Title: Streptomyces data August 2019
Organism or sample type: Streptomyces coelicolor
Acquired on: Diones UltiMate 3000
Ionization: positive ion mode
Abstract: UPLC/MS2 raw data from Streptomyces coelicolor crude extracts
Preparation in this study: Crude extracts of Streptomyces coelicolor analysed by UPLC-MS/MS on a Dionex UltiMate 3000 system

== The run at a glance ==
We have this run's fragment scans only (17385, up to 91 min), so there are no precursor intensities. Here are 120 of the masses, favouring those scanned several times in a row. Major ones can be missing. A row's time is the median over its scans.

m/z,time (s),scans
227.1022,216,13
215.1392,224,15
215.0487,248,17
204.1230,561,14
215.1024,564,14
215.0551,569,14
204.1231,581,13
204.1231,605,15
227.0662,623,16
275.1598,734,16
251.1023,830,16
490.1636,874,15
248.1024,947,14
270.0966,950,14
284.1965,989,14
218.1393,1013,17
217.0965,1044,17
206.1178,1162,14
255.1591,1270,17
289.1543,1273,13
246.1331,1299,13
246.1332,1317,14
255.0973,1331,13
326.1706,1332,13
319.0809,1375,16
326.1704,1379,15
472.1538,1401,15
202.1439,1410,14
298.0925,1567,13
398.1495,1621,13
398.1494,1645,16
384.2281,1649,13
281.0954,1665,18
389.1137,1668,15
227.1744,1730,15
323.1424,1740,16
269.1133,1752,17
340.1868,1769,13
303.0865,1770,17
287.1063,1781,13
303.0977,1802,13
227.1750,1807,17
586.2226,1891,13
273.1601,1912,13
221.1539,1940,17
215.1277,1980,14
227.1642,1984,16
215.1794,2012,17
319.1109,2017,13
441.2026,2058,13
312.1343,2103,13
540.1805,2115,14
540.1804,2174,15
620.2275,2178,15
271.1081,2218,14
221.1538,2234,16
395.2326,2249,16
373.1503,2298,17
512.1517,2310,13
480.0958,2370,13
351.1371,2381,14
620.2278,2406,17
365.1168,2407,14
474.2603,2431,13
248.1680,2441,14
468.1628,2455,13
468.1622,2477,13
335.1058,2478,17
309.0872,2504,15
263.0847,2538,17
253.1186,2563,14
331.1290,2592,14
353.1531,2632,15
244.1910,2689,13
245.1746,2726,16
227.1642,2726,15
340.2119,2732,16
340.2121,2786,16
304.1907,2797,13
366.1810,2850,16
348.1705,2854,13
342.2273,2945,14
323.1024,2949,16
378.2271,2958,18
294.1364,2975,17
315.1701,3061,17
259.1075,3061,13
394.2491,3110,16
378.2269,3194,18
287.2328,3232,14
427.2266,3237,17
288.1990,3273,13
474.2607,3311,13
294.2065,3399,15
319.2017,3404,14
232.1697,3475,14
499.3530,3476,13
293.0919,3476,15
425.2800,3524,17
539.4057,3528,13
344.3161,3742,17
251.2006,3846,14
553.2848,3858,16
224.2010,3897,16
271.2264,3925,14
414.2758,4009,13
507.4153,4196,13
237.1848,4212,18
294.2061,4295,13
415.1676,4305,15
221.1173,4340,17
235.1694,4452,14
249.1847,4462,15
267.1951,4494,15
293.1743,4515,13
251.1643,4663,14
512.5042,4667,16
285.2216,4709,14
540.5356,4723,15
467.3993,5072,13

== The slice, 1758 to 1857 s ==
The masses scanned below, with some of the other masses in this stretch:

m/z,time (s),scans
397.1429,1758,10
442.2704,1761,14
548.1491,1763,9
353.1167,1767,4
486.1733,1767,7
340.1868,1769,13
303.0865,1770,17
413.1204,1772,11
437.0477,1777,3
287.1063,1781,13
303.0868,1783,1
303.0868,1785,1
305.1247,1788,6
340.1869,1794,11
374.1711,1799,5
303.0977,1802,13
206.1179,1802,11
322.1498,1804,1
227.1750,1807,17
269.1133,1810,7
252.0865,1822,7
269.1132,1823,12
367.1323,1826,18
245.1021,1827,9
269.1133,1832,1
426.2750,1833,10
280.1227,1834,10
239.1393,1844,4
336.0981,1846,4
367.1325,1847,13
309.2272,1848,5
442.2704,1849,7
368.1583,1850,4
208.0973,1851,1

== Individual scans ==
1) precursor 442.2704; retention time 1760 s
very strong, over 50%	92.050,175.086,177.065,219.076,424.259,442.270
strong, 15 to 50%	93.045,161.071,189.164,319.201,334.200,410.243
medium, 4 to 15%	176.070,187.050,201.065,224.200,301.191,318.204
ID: The ion is C25H36N3O4+. Confidence 0.99. Class: Prenol lipids.

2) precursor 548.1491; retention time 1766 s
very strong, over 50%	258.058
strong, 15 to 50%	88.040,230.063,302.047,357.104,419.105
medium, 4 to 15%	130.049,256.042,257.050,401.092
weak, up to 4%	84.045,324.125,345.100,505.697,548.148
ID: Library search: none. No formula scored well. Mass differences fit C5H7NO3 to 419.105. Small ions: 130.049 C5H8NO3+, 88.040 C3H6NO2+.

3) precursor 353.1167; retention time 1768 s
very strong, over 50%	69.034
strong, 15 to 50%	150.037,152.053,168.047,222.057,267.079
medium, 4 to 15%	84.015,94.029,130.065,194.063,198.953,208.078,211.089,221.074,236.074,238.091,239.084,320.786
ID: C16H21N2O5S+; most likely C16H20N2O5S as [M+H]+. No structure assigned. Confidence 0.75.

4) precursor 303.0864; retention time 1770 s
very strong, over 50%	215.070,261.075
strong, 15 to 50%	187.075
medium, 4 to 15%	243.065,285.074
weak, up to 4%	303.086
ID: C16H15O6+; most likely C16H14O6 as [M+H]+. No structure assigned. Confidence 0.97.

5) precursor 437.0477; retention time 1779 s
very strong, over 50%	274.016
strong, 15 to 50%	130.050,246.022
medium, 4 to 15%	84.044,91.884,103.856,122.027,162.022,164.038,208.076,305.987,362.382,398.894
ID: C18H17N2O7S2+; most likely C18H16N2O7S2 as [M+H]+. No structure assigned. Confidence 0.86. Class: Carboxylic acids and derivatives.

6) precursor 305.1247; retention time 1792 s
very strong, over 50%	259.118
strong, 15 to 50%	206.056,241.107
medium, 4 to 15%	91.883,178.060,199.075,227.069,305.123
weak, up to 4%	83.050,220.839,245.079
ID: C14H17N4O4+; most likely C14H16N4O4 as [M+H]+. No structure assigned. Confidence 0.97. Class: Carboxylic acids and derivatives.
Candidates for C14H16N4O4 [M+H]+, with the chance of each: Cc1nc2ccc(C(=O)NC(C(=O)O)C(C)C)nc2c(=O)[nH]1 (in silico) 10% | not listed 90%

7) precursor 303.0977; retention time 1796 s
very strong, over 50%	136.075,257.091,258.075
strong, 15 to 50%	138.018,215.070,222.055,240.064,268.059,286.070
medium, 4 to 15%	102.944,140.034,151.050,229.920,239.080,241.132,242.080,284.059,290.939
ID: C15H15N2O5+; most likely C15H14N2O5 as [M+H]+. No structure assigned. Confidence 0.97. Class: Carboxylic acids and derivatives.

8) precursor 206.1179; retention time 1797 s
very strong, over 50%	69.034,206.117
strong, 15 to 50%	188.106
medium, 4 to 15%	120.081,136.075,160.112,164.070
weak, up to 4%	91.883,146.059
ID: C12H16NO2+; most likely C12H15NO2 as [M+H]+. No structure assigned. Confidence 0.98.
Candidates for C12H15NO2 [M+H]+, with the chance of each: N-[4-(2-hydroxyethyl)phenyl]cyclopropanecarboxamide, O=C(Nc1ccc(CCO)cc1)C1CC1 12% | N-[4-(2-hydroxyethyl)phenyl]but-2-enamide, CC=CC(=O)Nc1ccc(CCO)cc1 12% | not listed 76%

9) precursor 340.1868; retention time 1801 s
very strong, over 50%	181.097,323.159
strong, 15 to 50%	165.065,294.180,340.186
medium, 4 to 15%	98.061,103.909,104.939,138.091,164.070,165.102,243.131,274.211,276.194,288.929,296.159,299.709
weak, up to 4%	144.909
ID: The ion is C16H26N3O5+. Confidence 0.99.

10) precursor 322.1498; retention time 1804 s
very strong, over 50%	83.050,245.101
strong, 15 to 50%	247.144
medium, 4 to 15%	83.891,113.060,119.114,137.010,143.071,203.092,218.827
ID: C13H24NO8+; most likely C13H20O8 as [M+NH4]+. No structure assigned. Confidence 0.98. Class: Carboxylic acids and derivatives.
Candidates for C13H20O8 [M+NH4]+, with the chance of each: Pentaerythritol tetraacetate, CC(=O)OCC(COC(C)=O)(COC(C)=O)COC(C)=O 48% | methyl 4-acetyloxy-3,3-bis(acetyloxymethyl)butanoate, COC(=O)CC(COC(C)=O)(COC(C)=O)COC(C)=O 4% | not listed 48%

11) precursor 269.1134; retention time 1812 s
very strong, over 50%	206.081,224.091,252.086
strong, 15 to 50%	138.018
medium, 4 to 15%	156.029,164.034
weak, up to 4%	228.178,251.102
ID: C12H17N2O5+; most likely C12H16N2O5 as [M+H]+. No structure assigned. Confidence 0.95.

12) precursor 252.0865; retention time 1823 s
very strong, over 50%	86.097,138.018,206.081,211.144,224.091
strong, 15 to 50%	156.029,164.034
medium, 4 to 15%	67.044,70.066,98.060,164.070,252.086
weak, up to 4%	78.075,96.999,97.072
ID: The ion is C12H14NO5+. A better scan would help confirm this. Confidence 0.95.
Candidates for C12H13NO5 [M+H]+, with the chance of each: CC(C)C1CC(=O)Oc2cc(C(=O)O)[nH]c(=O)c21 (in silico) 14% | Pyranonigrin F, CCCC=Cc1oc2c(c(=O)c1O)C(=O)NC2O 5% | not listed 81%

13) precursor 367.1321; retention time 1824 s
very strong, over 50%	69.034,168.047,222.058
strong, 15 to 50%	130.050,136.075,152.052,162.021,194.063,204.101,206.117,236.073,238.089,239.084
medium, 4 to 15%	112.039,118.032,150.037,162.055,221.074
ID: Ion formula probably C17H23N2O5S+. Confidence 0.67.

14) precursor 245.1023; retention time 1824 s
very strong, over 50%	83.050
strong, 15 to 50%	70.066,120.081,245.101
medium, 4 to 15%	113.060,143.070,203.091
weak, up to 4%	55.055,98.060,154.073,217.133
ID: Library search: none. Tentative formulas, best first: C12H13N4O2+, score 0.27. Mass differences fit C5H8O4 to 113.060, C6H10O5 to 83.050. Small ions: 120.081 C8H10N+, 70.066 C4H8N+. Possible markers: 120.081 (phenylalanine immonium), 70.066 (proline immonium).

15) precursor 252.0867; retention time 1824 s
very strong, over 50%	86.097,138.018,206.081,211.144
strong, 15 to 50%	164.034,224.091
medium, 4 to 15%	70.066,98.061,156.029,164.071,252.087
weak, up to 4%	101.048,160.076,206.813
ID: The ion is C12H14NO5+. A better scan would help confirm this. Confidence 0.95.
Candidates for C12H13NO5 [M+H]+, with the chance of each: CC(C)C1CC(=O)Oc2cc(C(=O)O)[nH]c(=O)c21 (in silico) 14% | Pyranonigrin F, CCCC=Cc1oc2c(c(=O)c1O)C(=O)NC2O 5% | not listed 81%

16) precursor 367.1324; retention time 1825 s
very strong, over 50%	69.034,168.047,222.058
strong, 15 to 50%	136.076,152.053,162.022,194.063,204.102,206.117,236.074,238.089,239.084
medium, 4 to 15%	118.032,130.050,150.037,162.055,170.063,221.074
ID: C17H23N2O5S+; most likely C17H22N2O5S as [M+H]+. No structure assigned. Confidence 0.90. Class: Carboxylic acids and derivatives.

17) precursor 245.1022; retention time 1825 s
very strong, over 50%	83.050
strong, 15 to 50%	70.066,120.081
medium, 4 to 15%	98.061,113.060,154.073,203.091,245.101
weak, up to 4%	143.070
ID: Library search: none. Tentative formulas, best first: C12H13N4O2+, score 0.27. Mass differences fit C6H10O5 to 83.050. Small ions: 120.081 C8H10N+, 70.066 C4H8N+. Possible markers: 120.081 (phenylalanine immonium), 70.066 (proline immonium).

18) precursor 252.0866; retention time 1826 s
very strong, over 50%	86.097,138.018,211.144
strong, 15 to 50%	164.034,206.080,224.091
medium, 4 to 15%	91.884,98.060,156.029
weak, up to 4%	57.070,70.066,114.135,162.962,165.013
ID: The ion is C12H14NO5+. A better scan would help confirm this.

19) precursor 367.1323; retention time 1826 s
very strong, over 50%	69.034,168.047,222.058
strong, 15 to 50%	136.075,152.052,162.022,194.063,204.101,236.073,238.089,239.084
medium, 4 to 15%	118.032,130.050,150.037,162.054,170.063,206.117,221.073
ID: Ion formula probably C17H23N2O5S+. Confidence 0.67.

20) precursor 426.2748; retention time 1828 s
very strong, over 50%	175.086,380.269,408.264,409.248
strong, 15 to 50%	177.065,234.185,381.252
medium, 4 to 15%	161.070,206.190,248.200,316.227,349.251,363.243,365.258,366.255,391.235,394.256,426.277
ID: The ion is C25H36N3O3+. Confidence 1.00.

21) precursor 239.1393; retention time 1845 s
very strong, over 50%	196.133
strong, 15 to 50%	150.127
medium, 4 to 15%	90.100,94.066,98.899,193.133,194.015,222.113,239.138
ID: Formula only (level 4): C12H18N2O3, [M+H]+.

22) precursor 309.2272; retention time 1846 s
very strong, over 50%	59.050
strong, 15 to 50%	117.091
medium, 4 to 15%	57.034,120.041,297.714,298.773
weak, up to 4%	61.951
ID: C15H33O6+; most likely C15H32O6 as [M+H]+. No structure assigned. Confidence 0.99. Class: Organooxygen compounds.
Candidates for C15H32O6 [M+H]+, with the chance of each: PPG (5), CC(O)COC(C)COC(C)COC(C)COC(C)CO 28% | CC(O)COCC(C)OC(C)COCC(C)OC(C)CO 8% | CC(O)COC(C)COCC(C)OCC(C)OCC(C)O 4% | OCCCOCCCOCCCOCCCOCCCO 3% | not listed 57%

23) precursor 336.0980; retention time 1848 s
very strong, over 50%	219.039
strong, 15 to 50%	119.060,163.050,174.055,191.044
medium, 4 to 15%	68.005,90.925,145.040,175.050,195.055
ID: C18H14N3O4+; most likely C18H13N3O4 as [M+H]+. No structure assigned. Confidence 0.99.

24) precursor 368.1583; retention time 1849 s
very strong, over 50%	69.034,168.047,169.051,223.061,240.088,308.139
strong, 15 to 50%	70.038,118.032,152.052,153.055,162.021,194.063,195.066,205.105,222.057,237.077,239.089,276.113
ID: C20H22N3O4+; most likely C20H21N3O4 as [M+H]+. No structure assigned. A better scan would help confirm this. Confidence 0.80.

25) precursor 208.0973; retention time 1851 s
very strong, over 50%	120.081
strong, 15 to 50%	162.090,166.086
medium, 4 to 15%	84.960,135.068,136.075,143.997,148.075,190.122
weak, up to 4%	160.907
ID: Likely N-acetylphenylalanine, CC(=O)NC(Cc1ccccc1)C(=O)O or a close isomer (C11H13NO3, [M+H]+). Confidence 0.75. Class: Carboxylic acids and derivatives.
Candidates for C11H13NO3 [M+H]+, with the chance of each: N-acetylphenylalanine, CC(=O)NC(Cc1ccccc1)C(=O)O 46% | not listed 54%

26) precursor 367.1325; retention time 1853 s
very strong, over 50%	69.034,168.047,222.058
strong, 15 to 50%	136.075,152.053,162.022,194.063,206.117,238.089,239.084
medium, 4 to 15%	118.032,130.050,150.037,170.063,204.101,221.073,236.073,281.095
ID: C17H23N2O5S+; most likely C17H22N2O5S as [M+H]+. No structure assigned. Confidence 0.91. Class: Carboxylic acids and derivatives.

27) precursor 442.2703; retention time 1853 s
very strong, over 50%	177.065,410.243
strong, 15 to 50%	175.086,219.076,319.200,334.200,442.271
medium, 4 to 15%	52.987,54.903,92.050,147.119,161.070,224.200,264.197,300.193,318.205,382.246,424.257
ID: C25H36N3O4+; most likely C25H35N3O4 as [M+H]+. No structure assigned. Confidence 0.84.

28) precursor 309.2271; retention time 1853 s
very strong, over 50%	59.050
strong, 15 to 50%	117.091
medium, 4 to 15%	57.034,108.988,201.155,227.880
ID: C15H33O6+; most likely C15H32O6 as [M+H]+. No structure assigned. Confidence 0.99. Class: Organooxygen compounds.
Candidates for C15H32O6 [M+H]+, with the chance of each: PPG (5), CC(O)COC(C)COC(C)COC(C)COC(C)CO 28% | CC(O)COCC(C)OC(C)COCC(C)OC(C)CO 8% | CC(O)COC(C)COCC(C)OCC(C)OCC(C)O 4% | OCCCOCCCOCCCOCCCOCCCO 3% | not listed 57%

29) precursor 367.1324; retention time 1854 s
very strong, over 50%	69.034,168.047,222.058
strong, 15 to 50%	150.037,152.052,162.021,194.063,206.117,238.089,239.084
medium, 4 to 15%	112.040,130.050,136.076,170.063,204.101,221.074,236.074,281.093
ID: C17H23N2O5S+; most likely C17H22N2O5S as [M+H]+. No structure assigned. Confidence 0.91. Class: Carboxylic acids and derivatives.

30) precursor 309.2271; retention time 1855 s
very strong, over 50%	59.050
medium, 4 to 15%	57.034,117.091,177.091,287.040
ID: C15H33O6+; most likely C15H32O6 as [M+H]+. No structure assigned. Confidence 0.99. Class: Organooxygen compounds.
Candidates for C15H32O6 [M+H]+, with the chance of each: PPG (5), CC(O)COC(C)COC(C)COC(C)COC(C)CO 28% | CC(O)COCC(C)OC(C)COCC(C)OC(C)CO 8% | CC(O)COC(C)COCC(C)OCC(C)OCC(C)O 4% | OCCCOCCCOCCCOCCCOCCCO 3% | not listed 57%

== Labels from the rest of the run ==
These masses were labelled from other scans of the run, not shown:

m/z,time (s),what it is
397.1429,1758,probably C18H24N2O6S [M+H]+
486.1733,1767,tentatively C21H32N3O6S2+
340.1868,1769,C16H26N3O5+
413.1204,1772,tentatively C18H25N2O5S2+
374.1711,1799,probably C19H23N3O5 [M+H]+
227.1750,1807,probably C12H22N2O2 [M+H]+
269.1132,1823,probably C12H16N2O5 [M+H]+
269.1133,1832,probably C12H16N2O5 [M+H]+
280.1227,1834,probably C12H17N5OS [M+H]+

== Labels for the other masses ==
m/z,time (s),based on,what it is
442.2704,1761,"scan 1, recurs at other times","C25H36N3O4+ (perhaps background, or a peak's tail)"
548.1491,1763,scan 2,unlabelled
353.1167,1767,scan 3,probably C16H20N2O5S [M+H]+
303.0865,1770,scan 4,probably C16H14O6 [M+H]+
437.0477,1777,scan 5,probably C18H16N2O7S2 [M+H]+
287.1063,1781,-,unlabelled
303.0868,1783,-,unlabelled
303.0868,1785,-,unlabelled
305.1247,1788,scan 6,probably C14H16N4O4 [M+H]+
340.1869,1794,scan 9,C16H26N3O5+
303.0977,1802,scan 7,probably C15H14N2O5 [M+H]+
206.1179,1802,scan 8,probably C12H15NO2 [M+H]+
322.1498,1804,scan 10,probably C13H20O8 [M+NH4]+
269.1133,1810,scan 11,probably C12H16N2O5 [M+H]+
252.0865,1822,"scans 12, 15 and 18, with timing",probably [M+H-NH3]+ of the molecule that gives 269.1132 (C12H16N2O5)
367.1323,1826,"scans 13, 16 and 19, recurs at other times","probably C17H22N2O5S [M+H]+ (perhaps background, or a peak's tail)"
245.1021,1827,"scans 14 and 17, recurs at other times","unlabelled (perhaps background, or a peak's tail)"
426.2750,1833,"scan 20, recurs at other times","C25H36N3O3+ (perhaps background, or a peak's tail)"
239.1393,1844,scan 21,probably C12H18N2O3 [M+H]+
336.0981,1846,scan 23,probably C18H13N3O4 [M+H]+
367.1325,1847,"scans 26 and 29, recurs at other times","probably C17H22N2O5S [M+H]+ (perhaps background, or a peak's tail)"
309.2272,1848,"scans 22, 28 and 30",probably C15H32O6 [M+H]+
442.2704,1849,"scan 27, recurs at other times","probably C25H35N3O4 [M+H]+ (perhaps background, or a peak's tail)"
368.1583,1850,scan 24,probably C20H21N3O4 [M+H]+
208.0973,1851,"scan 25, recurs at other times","likely N-acetylphenylalanine or an isomer, C11H13NO3 [M+H]+ (perhaps background, or a peak's tail)"

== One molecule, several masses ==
- At 1823 s, 2 masses probably come from one molecule, C12H16N2O5: 269.1132 [M+H]+ and 252.0865 [M+H-NH3]+.